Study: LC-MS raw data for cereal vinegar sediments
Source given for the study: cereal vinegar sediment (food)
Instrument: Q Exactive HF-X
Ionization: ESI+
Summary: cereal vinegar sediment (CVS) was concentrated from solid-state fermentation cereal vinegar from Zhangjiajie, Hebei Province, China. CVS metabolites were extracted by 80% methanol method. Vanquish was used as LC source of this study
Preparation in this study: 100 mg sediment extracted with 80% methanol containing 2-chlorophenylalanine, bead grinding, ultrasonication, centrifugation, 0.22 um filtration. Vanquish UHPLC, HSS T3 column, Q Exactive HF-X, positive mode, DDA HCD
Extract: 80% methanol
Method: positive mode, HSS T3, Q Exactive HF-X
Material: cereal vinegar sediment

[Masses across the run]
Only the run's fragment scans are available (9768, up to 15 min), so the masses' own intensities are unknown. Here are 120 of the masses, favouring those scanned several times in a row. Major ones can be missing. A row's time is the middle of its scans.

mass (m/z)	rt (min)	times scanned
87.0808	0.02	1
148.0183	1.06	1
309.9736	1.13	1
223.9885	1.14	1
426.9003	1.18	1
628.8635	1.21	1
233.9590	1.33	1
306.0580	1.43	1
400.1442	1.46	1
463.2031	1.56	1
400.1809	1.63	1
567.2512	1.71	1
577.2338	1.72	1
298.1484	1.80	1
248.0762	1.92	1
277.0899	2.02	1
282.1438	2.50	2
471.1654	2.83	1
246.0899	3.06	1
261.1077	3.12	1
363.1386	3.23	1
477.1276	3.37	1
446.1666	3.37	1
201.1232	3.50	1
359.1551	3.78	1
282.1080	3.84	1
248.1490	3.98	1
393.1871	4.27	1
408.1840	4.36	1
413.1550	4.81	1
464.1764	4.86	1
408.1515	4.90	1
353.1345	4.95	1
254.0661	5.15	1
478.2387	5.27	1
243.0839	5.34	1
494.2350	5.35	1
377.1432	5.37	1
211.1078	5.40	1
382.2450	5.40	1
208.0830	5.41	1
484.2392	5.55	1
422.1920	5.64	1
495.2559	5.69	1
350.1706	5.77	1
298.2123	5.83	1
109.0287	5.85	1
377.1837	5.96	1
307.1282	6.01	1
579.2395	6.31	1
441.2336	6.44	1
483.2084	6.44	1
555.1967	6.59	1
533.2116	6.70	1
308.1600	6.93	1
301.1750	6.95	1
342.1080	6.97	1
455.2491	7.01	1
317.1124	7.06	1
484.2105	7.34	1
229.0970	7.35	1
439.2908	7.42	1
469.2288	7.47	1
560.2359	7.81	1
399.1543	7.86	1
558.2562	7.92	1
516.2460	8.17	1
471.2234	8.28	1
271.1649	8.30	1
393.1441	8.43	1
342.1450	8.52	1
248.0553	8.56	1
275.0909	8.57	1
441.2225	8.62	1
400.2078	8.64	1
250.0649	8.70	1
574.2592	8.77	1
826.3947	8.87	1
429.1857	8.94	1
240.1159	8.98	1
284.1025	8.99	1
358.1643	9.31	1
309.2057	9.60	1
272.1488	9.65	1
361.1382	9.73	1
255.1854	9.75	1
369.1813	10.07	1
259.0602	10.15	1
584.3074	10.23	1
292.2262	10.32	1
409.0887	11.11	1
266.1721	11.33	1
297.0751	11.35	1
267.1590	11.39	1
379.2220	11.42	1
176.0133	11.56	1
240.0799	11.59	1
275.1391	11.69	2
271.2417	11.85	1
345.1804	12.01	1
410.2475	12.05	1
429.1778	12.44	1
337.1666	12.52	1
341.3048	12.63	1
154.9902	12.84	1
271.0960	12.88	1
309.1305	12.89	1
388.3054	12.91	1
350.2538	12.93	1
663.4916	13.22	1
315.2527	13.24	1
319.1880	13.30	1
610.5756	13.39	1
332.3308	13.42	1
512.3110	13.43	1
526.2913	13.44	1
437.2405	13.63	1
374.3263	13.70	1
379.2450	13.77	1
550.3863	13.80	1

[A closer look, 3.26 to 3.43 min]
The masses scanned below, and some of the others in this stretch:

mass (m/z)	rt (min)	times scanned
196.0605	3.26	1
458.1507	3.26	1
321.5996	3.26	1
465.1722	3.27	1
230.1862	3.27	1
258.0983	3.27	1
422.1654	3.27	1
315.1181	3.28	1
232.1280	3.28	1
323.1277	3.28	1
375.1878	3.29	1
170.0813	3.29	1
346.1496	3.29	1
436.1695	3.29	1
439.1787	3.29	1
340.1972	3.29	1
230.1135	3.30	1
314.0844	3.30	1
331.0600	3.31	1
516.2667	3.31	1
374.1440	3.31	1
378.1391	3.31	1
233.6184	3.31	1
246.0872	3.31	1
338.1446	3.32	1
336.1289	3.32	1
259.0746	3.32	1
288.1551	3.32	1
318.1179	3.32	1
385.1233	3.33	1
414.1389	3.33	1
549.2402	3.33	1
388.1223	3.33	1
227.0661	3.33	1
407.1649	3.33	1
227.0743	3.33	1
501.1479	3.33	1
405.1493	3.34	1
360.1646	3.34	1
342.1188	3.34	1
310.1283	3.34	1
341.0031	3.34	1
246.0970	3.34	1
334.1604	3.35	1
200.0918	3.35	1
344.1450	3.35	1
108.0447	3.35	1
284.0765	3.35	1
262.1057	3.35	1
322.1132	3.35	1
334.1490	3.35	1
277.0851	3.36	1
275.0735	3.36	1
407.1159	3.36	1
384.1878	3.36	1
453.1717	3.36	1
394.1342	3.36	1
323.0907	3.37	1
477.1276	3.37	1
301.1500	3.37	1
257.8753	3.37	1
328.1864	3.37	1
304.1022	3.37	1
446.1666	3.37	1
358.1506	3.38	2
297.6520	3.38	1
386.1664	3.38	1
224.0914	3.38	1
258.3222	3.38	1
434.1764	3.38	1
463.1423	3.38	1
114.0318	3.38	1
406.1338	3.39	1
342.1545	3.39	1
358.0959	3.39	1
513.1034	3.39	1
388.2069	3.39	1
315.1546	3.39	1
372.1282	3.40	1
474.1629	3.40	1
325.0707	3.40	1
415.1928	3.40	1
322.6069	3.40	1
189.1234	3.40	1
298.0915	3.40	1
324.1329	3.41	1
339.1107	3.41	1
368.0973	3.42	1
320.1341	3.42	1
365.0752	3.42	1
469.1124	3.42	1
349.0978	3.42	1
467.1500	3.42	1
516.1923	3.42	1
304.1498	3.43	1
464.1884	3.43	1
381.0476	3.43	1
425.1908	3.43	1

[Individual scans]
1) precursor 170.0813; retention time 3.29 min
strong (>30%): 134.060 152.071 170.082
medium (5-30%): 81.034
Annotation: The ion is C8H12NO3+.
Assigned peaks:
- 170.082 precursor
- 152.071 C8H10NO2+
- 134.060 C8H8NO+
- 81.034 C5H5O+

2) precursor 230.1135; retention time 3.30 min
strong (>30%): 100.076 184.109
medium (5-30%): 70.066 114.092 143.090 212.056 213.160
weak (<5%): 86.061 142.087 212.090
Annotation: The ion is C9H16N3O4+.
Assigned peaks:
- 184.109 C8H14N3O2+
- 142.087 C7H12NO2+
- 114.092 C6H12NO+
- 100.076 C5H10NO+
- 86.061 C4H8NO+
- 70.066 C4H8N+

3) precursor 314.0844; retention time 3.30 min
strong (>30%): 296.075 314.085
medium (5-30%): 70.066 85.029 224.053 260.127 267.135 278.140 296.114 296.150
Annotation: The ion is C11H17NNaO8+. Another ion of the same compound would help confirm this.
Assigned peaks:
- 314.085 precursor
- 296.075 C11H15NNaO7+
- 224.053 C8H11NNaO5+
- 85.029 C4H5O2+
- 70.066 C4H8N+

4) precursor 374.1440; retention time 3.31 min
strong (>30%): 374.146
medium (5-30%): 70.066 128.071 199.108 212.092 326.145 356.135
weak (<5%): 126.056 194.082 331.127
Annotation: Ion formula probably C16H24NO9+.
Assigned peaks:
- 374.146 precursor
- 356.135 C16H22NO8+
- 331.127 C14H21NO8+•
- 212.092 C10H14NO4+
- 194.082 C10H12NO3+
- 128.071 C6H10NO2+
- 126.056 C6H8NO2+
- 70.066 C4H8N+

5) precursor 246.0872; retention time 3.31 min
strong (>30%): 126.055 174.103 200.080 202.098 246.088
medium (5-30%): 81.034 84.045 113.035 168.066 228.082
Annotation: Ion formula probably C12H12N3O3+.
Assigned peaks:
- 246.088 precursor
- 202.098 C11H12N3O+
- 174.103 C10H12N3+
- 168.066 C8H10NO3+
- 126.055 C6H8NO2+
- 113.035 C4H5N2O2+
- 84.045 C4H6NO+
- 81.034 C5H5O+

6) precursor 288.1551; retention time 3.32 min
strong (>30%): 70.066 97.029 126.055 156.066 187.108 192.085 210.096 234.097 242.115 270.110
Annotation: Ion C12H22N3O5+, likely [M+H]+ of C12H21N3O5; structure open.
Assigned peaks:
- 242.115 C10H16N3O4+
- 187.108 C8H15N2O3+
- 156.066 C7H10NO3+
- 126.055 C6H8NO2+
- 97.029 C5H5O2+
- 70.066 C4H8N+

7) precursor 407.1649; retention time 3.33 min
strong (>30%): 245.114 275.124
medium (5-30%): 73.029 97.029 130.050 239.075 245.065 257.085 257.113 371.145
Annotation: Ion C16H27N2O10+, likely [M+H]+ of C16H26N2O10; structure open.
Assigned peaks:
- 275.124 C11H19N2O6+
- 257.113 C11H17N2O5+
- 245.114 C10H17N2O5+
- 130.050 C5H8NO3+
- 97.029 C5H5O2+
- 73.029 C3H5O2+

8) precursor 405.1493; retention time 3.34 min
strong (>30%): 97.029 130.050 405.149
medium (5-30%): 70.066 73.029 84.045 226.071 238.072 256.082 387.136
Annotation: Candidate ion formulas, none certain: C16H25N2O10+ 0.34. Small ions: 130.050 C5H8NO3+, 97.029 C5H5O2+, 84.045 C4H6NO+, 73.029 C3H5O2+. Possible markers: 84.045 (glutamate or glutamine fragment).

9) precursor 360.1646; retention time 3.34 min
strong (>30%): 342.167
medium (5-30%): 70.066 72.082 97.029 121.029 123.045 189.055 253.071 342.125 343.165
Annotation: Small ions: 123.045 C7H7O2+, 97.029 C5H5O2+, 72.082 C4H10N+.

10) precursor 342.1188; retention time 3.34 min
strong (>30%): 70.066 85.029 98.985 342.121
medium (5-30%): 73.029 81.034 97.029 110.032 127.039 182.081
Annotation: Ion formula probably C15H20NO8+.
Assigned peaks:
- 342.121 precursor
- 182.081 C9H12NO3+
- 127.039 C6H7O3+
- 97.029 C5H5O2+
- 85.029 C4H5O2+
- 81.034 C5H5O+
- 73.029 C3H5O2+
- 70.066 C4H8N+

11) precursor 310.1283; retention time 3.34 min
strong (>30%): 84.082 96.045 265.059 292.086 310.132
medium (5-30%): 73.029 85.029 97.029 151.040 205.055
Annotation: Ion formula probably C15H20NO6+.
Assigned peaks:
- 310.132 precursor
- 151.040 C8H7O3+
- 97.029 C5H5O2+
- 96.045 C5H6NO+
- 85.029 C4H5O2+
- 84.082 C5H10N+
- 73.029 C3H5O2+

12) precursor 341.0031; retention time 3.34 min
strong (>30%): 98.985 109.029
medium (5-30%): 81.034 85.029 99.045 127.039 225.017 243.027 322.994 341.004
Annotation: Ion C6H15O12P2+, likely [M+H]+ of C6H14O12P2; structure open. Likely class: Organooxygen compounds.
Assigned peaks:
- 341.004 precursor
- 322.994 C6H13O11P2+
- 243.027 C6H12O8P+
- 127.039 C6H7O3+
- 109.029 C6H5O2+
- 99.045 C5H7O2+
- 98.985 H4O4P+
- 85.029 C4H5O2+
- 81.034 C5H5O+
Chance of each structure for C6H14O12P2 [M+H]+:
- 0.16 1,6-di-O-phosphono-fructose, O=C(COP(=O)(O)O)C(O)C(O)C(O)COP(=O)(O)O
- 0.14 Fosfructose, O=P(O)(O)OCC1OC(O)(COP(=O)(O)O)C(O)C1O
- 0.09 1D-Myo-inositol 1,3-bisphosphate, O=P(O)(O)OC1C(O)C(O)C(O)C(OP(=O)(O)O)C1O
- 0.07 Glucose-1,6-diphosphate, O=P(O)(O)OCC1OC(OP(=O)(O)O)C(O)C(O)C1O
- 0.04 O=P(O)(O)OCC1OC(O)C(OP(=O)(O)O)C(O)C1O (in silico)
- 0.50 something else

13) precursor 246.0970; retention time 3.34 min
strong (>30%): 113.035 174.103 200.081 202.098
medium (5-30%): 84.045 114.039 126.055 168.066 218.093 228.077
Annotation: Small ions: 168.066 C8H10NO3+, 126.055 C6H8NO2+, 113.035 C4H5N2O2+, 84.045 C4H6NO+.

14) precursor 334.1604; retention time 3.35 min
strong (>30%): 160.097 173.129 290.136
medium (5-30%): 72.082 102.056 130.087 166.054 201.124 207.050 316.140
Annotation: Ion formula probably C13H24N3O7+.
Assigned peaks:
- 290.136 C11H20N3O6+
- 207.050 C7H11O7+
- 201.124 C9H17N2O3+
- 173.129 C8H17N2O2+
- 166.054 C11H6N2+•
- 160.097 C7H14NO3+
- 130.087 C6H12NO2+
- 102.056 C4H8NO2+
- 72.082 C4H10N+

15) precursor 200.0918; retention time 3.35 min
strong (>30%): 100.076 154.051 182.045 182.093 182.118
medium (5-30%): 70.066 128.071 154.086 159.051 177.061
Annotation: Ion formula probably C9H14NO4+.

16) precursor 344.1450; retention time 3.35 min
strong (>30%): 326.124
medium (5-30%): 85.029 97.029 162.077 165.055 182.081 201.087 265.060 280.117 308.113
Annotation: Small ions: 162.077 C6H12NO4+, 97.029 C5H5O2+, 85.029 C4H5O2+.

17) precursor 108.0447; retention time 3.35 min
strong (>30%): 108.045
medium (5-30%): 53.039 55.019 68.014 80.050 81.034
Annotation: Ion formula probably C6H6NO+.
Assigned peaks:
- 108.045 precursor
- 81.034 C5H5O+
- 80.050 C5H6N+
- 68.014 C3H2NO+
- 55.019 C3H3O+
- 53.039 C4H5+
Chance of each structure for C6H7NO2 [M+H-H2O]+:
- 0.17 3-amino-4-hydroxycyclohexa-2,5-dien-1-one, NC1=CC(=O)C=CC1O
- 0.07 6-(hydroxymethyl)pyridin-3-ol, OCc1ccc(O)cn1
- 0.05 2-(hydroxymethyl)-3H-pyridin-4-one, O=C1C=CN=C(CO)C1
- 0.71 something else

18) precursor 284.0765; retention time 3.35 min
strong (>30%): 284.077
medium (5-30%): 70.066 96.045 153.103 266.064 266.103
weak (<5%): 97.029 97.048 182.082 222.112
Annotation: Ion formula probably C12H14NO7+.

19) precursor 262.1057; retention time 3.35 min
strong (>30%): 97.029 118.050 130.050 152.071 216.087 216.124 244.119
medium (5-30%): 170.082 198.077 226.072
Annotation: Small ions: 170.082 C8H12NO3+, 152.071 C8H10NO2+, 130.050 C5H8NO3+, 118.050 C4H8NO3+, 97.029 C5H5O2+.

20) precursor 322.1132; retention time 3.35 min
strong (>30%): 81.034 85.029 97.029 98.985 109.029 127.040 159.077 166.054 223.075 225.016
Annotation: Ion formula probably C12H20NO9+.

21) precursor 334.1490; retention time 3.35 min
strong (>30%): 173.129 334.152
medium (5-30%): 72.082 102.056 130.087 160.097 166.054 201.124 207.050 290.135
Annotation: Ion formula probably C14H24NO8+. Another ion of the same compound would help confirm this.

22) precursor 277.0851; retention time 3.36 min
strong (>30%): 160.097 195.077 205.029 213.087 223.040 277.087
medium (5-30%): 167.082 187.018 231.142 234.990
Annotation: Ion formula probably C10H17N2O5S+.
Assigned peaks:
- 277.087 precursor
- 223.040 C6H11N2O5S+
- 213.087 C9H13N2O4+
- 205.029 C6H9N2O4S+
- 195.077 C9H11N2O3+
- 187.018 C6H7N2O3S+
- 167.082 C8H11N2O2+
- 160.097 C7H14NO3+

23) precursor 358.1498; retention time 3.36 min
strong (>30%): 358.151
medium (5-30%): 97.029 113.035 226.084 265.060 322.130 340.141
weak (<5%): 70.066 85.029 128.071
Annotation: The ion is C16H24NO8+.
Assigned peaks:
- 358.151 precursor
- 340.141 C16H22NO7+
- 322.130 C16H20NO6+
- 226.084 C11H14O5+•
- 128.071 C6H10NO2+
- 97.029 C5H5O2+
- 85.029 C4H5O2+
- 70.066 C4H8N+

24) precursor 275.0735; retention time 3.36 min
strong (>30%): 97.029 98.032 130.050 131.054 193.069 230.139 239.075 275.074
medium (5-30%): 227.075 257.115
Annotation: Small ions: 130.050 C5H8NO3+, 97.029 C5H5O2+.

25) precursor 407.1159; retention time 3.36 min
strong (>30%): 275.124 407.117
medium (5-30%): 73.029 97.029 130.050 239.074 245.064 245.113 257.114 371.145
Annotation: Neutral losses: C6H10O5 to 245.064. Small ions: 130.050 C5H8NO3+, 97.029 C5H5O2+, 73.029 C3H5O2+.

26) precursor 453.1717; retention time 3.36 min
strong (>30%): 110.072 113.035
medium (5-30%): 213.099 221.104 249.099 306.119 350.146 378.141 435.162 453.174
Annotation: Ion formula probably C18H25N6O8+. This scan alone may not settle the call.
Assigned peaks:
- 453.174 precursor
- 378.141 C16H20N5O6+
- 306.119 C12H20NO8+
- 249.099 C11H13N4O3+
- 221.104 C10H13N4O2+
- 213.099 C8H13N4O3+
- 113.035 C4H5N2O2+
- 110.072 C5H8N3+

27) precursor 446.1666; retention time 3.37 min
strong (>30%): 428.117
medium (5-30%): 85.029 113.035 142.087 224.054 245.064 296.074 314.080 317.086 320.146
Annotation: Small ions: 142.087 C7H12NO2+, 113.035 C4H5N2O2+.

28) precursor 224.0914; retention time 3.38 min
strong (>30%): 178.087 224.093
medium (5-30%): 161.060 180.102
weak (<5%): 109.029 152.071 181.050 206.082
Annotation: The ion is C11H14NO4+.
Assigned peaks:
- 224.093 precursor
- 206.082 C11H12NO3+
- 181.050 C9H9O4+
- 180.102 C10H14NO2+
- 178.087 C10H12NO2+
- 161.060 C10H9O2+
- 152.071 C8H10NO2+
- 109.029 C6H5O2+

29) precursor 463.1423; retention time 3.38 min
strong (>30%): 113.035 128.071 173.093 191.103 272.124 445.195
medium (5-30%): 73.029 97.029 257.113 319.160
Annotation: Small ions: 173.093 C7H13N2O3+, 128.071 C6H10NO2+, 113.035 C4H5N2O2+, 97.029 C5H5O2+, 73.029 C3H5O2+.

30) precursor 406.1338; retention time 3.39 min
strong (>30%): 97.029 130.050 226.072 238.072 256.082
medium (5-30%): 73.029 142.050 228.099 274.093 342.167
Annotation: The ion is C16H24NO11+.
Assigned peaks:
- 274.093 C11H16NO7+
- 256.082 C11H14NO6+
- 238.072 C11H12NO5+
- 226.072 C10H12NO5+
- 142.050 C6H8NO3+
- 130.050 C5H8NO3+
- 97.029 C5H5O2+
- 73.029 C3H5O2+

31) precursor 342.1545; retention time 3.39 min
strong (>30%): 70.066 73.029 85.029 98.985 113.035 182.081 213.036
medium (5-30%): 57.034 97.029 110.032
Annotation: Small ions: 113.035 C4H5N2O2+, 97.029 C5H5O2+, 85.029 C4H5O2+, 73.029 C3H5O2+, 70.066 C4H8N+. Possible markers: 70.066 (proline immonium).

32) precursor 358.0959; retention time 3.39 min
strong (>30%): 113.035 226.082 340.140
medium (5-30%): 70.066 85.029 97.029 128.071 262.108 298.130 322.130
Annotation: Small ions: 128.071 C6H10NO2+, 113.035 C4H5N2O2+, 97.029 C5H5O2+, 85.029 C4H5O2+, 70.066 C4H8N+. Possible markers: 70.066 (proline immonium).

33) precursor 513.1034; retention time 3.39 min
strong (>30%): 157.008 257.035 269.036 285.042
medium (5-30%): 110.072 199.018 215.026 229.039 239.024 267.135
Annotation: Small ions: 110.072 C5H8N3+. Possible markers: 110.072 (histidine immonium).

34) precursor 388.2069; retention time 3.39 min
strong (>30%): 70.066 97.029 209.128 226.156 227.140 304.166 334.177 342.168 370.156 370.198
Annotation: Candidate ion formulas, none certain: C17H30N3O7+ 0.79. Top candidate: [M+H]+ of C17H29N3O7. Under C17H30N3O7+: assigned product ions: 370.198 C17H28N3O6+, 342.168 C15H24N3O6+, 334.177 C17H24N3O4+, 304.166 C16H22N3O3+, 227.140 C11H19N2O3+, 226.156 C11H20N3O2+, 97.029 C5H5O2+, 70.066 C4H8N+. Neutral losses: H2O to 370.198, 3 H2O to 334.177, C6H10O5 to 226.156.

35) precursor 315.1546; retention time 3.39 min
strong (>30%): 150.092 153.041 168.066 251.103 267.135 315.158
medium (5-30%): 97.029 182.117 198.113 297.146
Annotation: Ion formula probably C14H23N2O6+.
Assigned peaks:
- 315.158 precursor
- 297.146 C14H21N2O5+
- 267.135 C13H19N2O4+
- 251.103 C12H15N2O4+
- 198.113 C10H16NO3+
- 182.117 C10H16NO2+
- 168.066 C8H10NO3+
- 150.092 C9H12NO+
- 97.029 C5H5O2+

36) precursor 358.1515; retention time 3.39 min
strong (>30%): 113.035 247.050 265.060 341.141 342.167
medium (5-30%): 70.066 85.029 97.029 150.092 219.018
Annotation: Small ions: 150.092 C9H12NO+, 113.035 C4H5N2O2+, 97.029 C5H5O2+, 85.029 C4H5O2+.

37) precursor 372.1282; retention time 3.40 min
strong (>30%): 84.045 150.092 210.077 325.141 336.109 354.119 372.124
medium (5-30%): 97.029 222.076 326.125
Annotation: Neutral losses: H2O to 354.119, 2 H2O to 336.109, CH2O2 to 326.125, C6H10O5 to 210.077. Small ions: 150.092 C9H12NO+, 97.029 C5H5O2+, 84.045 C4H6NO+. Possible markers: 84.045 (glutamate or glutamine fragment).

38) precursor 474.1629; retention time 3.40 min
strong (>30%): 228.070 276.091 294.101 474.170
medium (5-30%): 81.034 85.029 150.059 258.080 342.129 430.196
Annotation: Neutral losses: C6H12O6 to 294.101, C12H20O10 to 150.059. Small ions: 81.034 C5H5O+.

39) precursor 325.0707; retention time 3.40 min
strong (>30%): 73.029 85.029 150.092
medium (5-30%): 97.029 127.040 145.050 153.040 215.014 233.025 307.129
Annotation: Small ions: 150.092 C9H12NO+, 145.050 C6H9O4+, 127.040 C6H7O3+, 97.029 C5H5O2+, 85.029 C4H5O2+, 73.029 C3H5O2+.

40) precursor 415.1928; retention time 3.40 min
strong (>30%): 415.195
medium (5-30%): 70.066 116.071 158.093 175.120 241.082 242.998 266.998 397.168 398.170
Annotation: Ion formula probably C16H27N6O7+. The call may need more than this one scan.
Assigned peaks:
- 415.195 precursor
- 241.082 C10H13N2O5+
- 175.120 C6H15N4O2+
- 158.093 C6H12N3O2+
- 116.071 C5H10NO2+
- 70.066 C4H8N+
Chance of each structure:
- 0.28 NC(N)=NCCCC(NC(=O)C(CCC(=O)O)NC(=O)C1CCC(=O)N1)C(=O)O as [M+H]+
- 0.05 glutamylglutamylarginine, NC(N)=NCCCC(NC(=O)C(CCC(=O)O)NC(=O)C(N)CCC(=O)O)C(=O)O as [M+H-H2O]+
- 0.67 something else

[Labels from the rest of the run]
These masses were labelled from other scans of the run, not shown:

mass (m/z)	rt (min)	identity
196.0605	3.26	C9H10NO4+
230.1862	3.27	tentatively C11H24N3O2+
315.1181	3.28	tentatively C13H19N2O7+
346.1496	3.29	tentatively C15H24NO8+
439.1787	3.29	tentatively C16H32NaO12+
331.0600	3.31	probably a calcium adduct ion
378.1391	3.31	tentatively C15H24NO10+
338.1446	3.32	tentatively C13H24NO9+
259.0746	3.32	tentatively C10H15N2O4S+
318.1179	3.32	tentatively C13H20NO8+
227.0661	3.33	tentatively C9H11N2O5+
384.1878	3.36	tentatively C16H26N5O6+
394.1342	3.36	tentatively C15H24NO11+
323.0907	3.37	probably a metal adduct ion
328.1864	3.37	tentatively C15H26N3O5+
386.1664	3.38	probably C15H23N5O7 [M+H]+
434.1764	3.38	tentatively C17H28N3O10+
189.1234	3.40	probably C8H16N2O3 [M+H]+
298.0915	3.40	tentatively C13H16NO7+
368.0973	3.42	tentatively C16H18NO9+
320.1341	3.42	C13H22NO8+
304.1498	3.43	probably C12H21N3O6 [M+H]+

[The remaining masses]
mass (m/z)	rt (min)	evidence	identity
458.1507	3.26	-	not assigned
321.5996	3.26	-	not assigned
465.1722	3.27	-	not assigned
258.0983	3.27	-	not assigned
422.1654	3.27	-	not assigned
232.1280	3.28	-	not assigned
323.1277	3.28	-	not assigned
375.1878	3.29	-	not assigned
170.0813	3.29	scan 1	C8H12NO3+
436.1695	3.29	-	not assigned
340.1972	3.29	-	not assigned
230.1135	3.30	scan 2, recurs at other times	C9H16N3O4+ (perhaps background, or a peak's tail)
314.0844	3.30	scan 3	probably C11H17NNaO8+
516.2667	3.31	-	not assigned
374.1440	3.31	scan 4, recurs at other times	tentatively C16H24NO9+ (perhaps background, or a peak's tail)
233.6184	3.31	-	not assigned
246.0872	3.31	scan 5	tentatively C12H12N3O3+
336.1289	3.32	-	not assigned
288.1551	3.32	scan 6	probably C12H21N3O5 [M+H]+
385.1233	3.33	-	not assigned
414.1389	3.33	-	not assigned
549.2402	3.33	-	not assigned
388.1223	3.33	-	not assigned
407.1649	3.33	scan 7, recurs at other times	probably C16H26N2O10 [M+H]+ (perhaps background, or a peak's tail)
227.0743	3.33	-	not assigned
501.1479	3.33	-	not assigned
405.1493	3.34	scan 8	not assigned
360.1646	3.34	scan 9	not assigned
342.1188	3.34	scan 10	tentatively C15H20NO8+
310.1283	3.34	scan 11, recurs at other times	tentatively C15H20NO6+ (perhaps background, or a peak's tail)
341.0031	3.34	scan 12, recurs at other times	probably C6H14O12P2 [M+H]+ (perhaps background, or a peak's tail)
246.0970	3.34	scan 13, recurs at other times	not assigned (perhaps background, or a peak's tail)
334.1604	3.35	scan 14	tentatively C13H24N3O7+
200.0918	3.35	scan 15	tentatively C9H14NO4+
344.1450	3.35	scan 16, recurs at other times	not assigned (perhaps background, or a peak's tail)
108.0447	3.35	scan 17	tentatively C6H6NO+
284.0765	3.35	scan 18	tentatively C12H14NO7+
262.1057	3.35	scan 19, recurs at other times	not assigned (perhaps background, or a peak's tail)
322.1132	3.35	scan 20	tentatively C12H20NO9+
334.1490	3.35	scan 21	tentatively C14H24NO8+
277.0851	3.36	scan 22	tentatively C10H17N2O5S+
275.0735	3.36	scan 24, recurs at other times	not assigned (perhaps background, or a peak's tail)
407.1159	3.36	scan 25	not assigned
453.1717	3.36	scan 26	tentatively C18H25N6O8+
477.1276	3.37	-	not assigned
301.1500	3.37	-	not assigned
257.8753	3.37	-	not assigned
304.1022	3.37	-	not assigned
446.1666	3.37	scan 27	not assigned
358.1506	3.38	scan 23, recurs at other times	C16H24NO8+ (perhaps background, or a peak's tail)
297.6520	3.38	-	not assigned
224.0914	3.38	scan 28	C11H14NO4+
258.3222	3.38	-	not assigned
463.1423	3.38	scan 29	not assigned
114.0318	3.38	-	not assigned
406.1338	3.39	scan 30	C16H24NO11+
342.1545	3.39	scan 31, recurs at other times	not assigned (perhaps background, or a peak's tail)
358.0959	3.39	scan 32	not assigned
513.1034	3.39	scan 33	not assigned
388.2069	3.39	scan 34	not assigned
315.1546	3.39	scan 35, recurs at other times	tentatively C14H23N2O6+ (perhaps background, or a peak's tail)
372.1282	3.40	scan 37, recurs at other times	not assigned (perhaps background, or a peak's tail)
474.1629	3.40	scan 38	not assigned
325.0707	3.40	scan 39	not assigned
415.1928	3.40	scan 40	tentatively C16H27N6O7+
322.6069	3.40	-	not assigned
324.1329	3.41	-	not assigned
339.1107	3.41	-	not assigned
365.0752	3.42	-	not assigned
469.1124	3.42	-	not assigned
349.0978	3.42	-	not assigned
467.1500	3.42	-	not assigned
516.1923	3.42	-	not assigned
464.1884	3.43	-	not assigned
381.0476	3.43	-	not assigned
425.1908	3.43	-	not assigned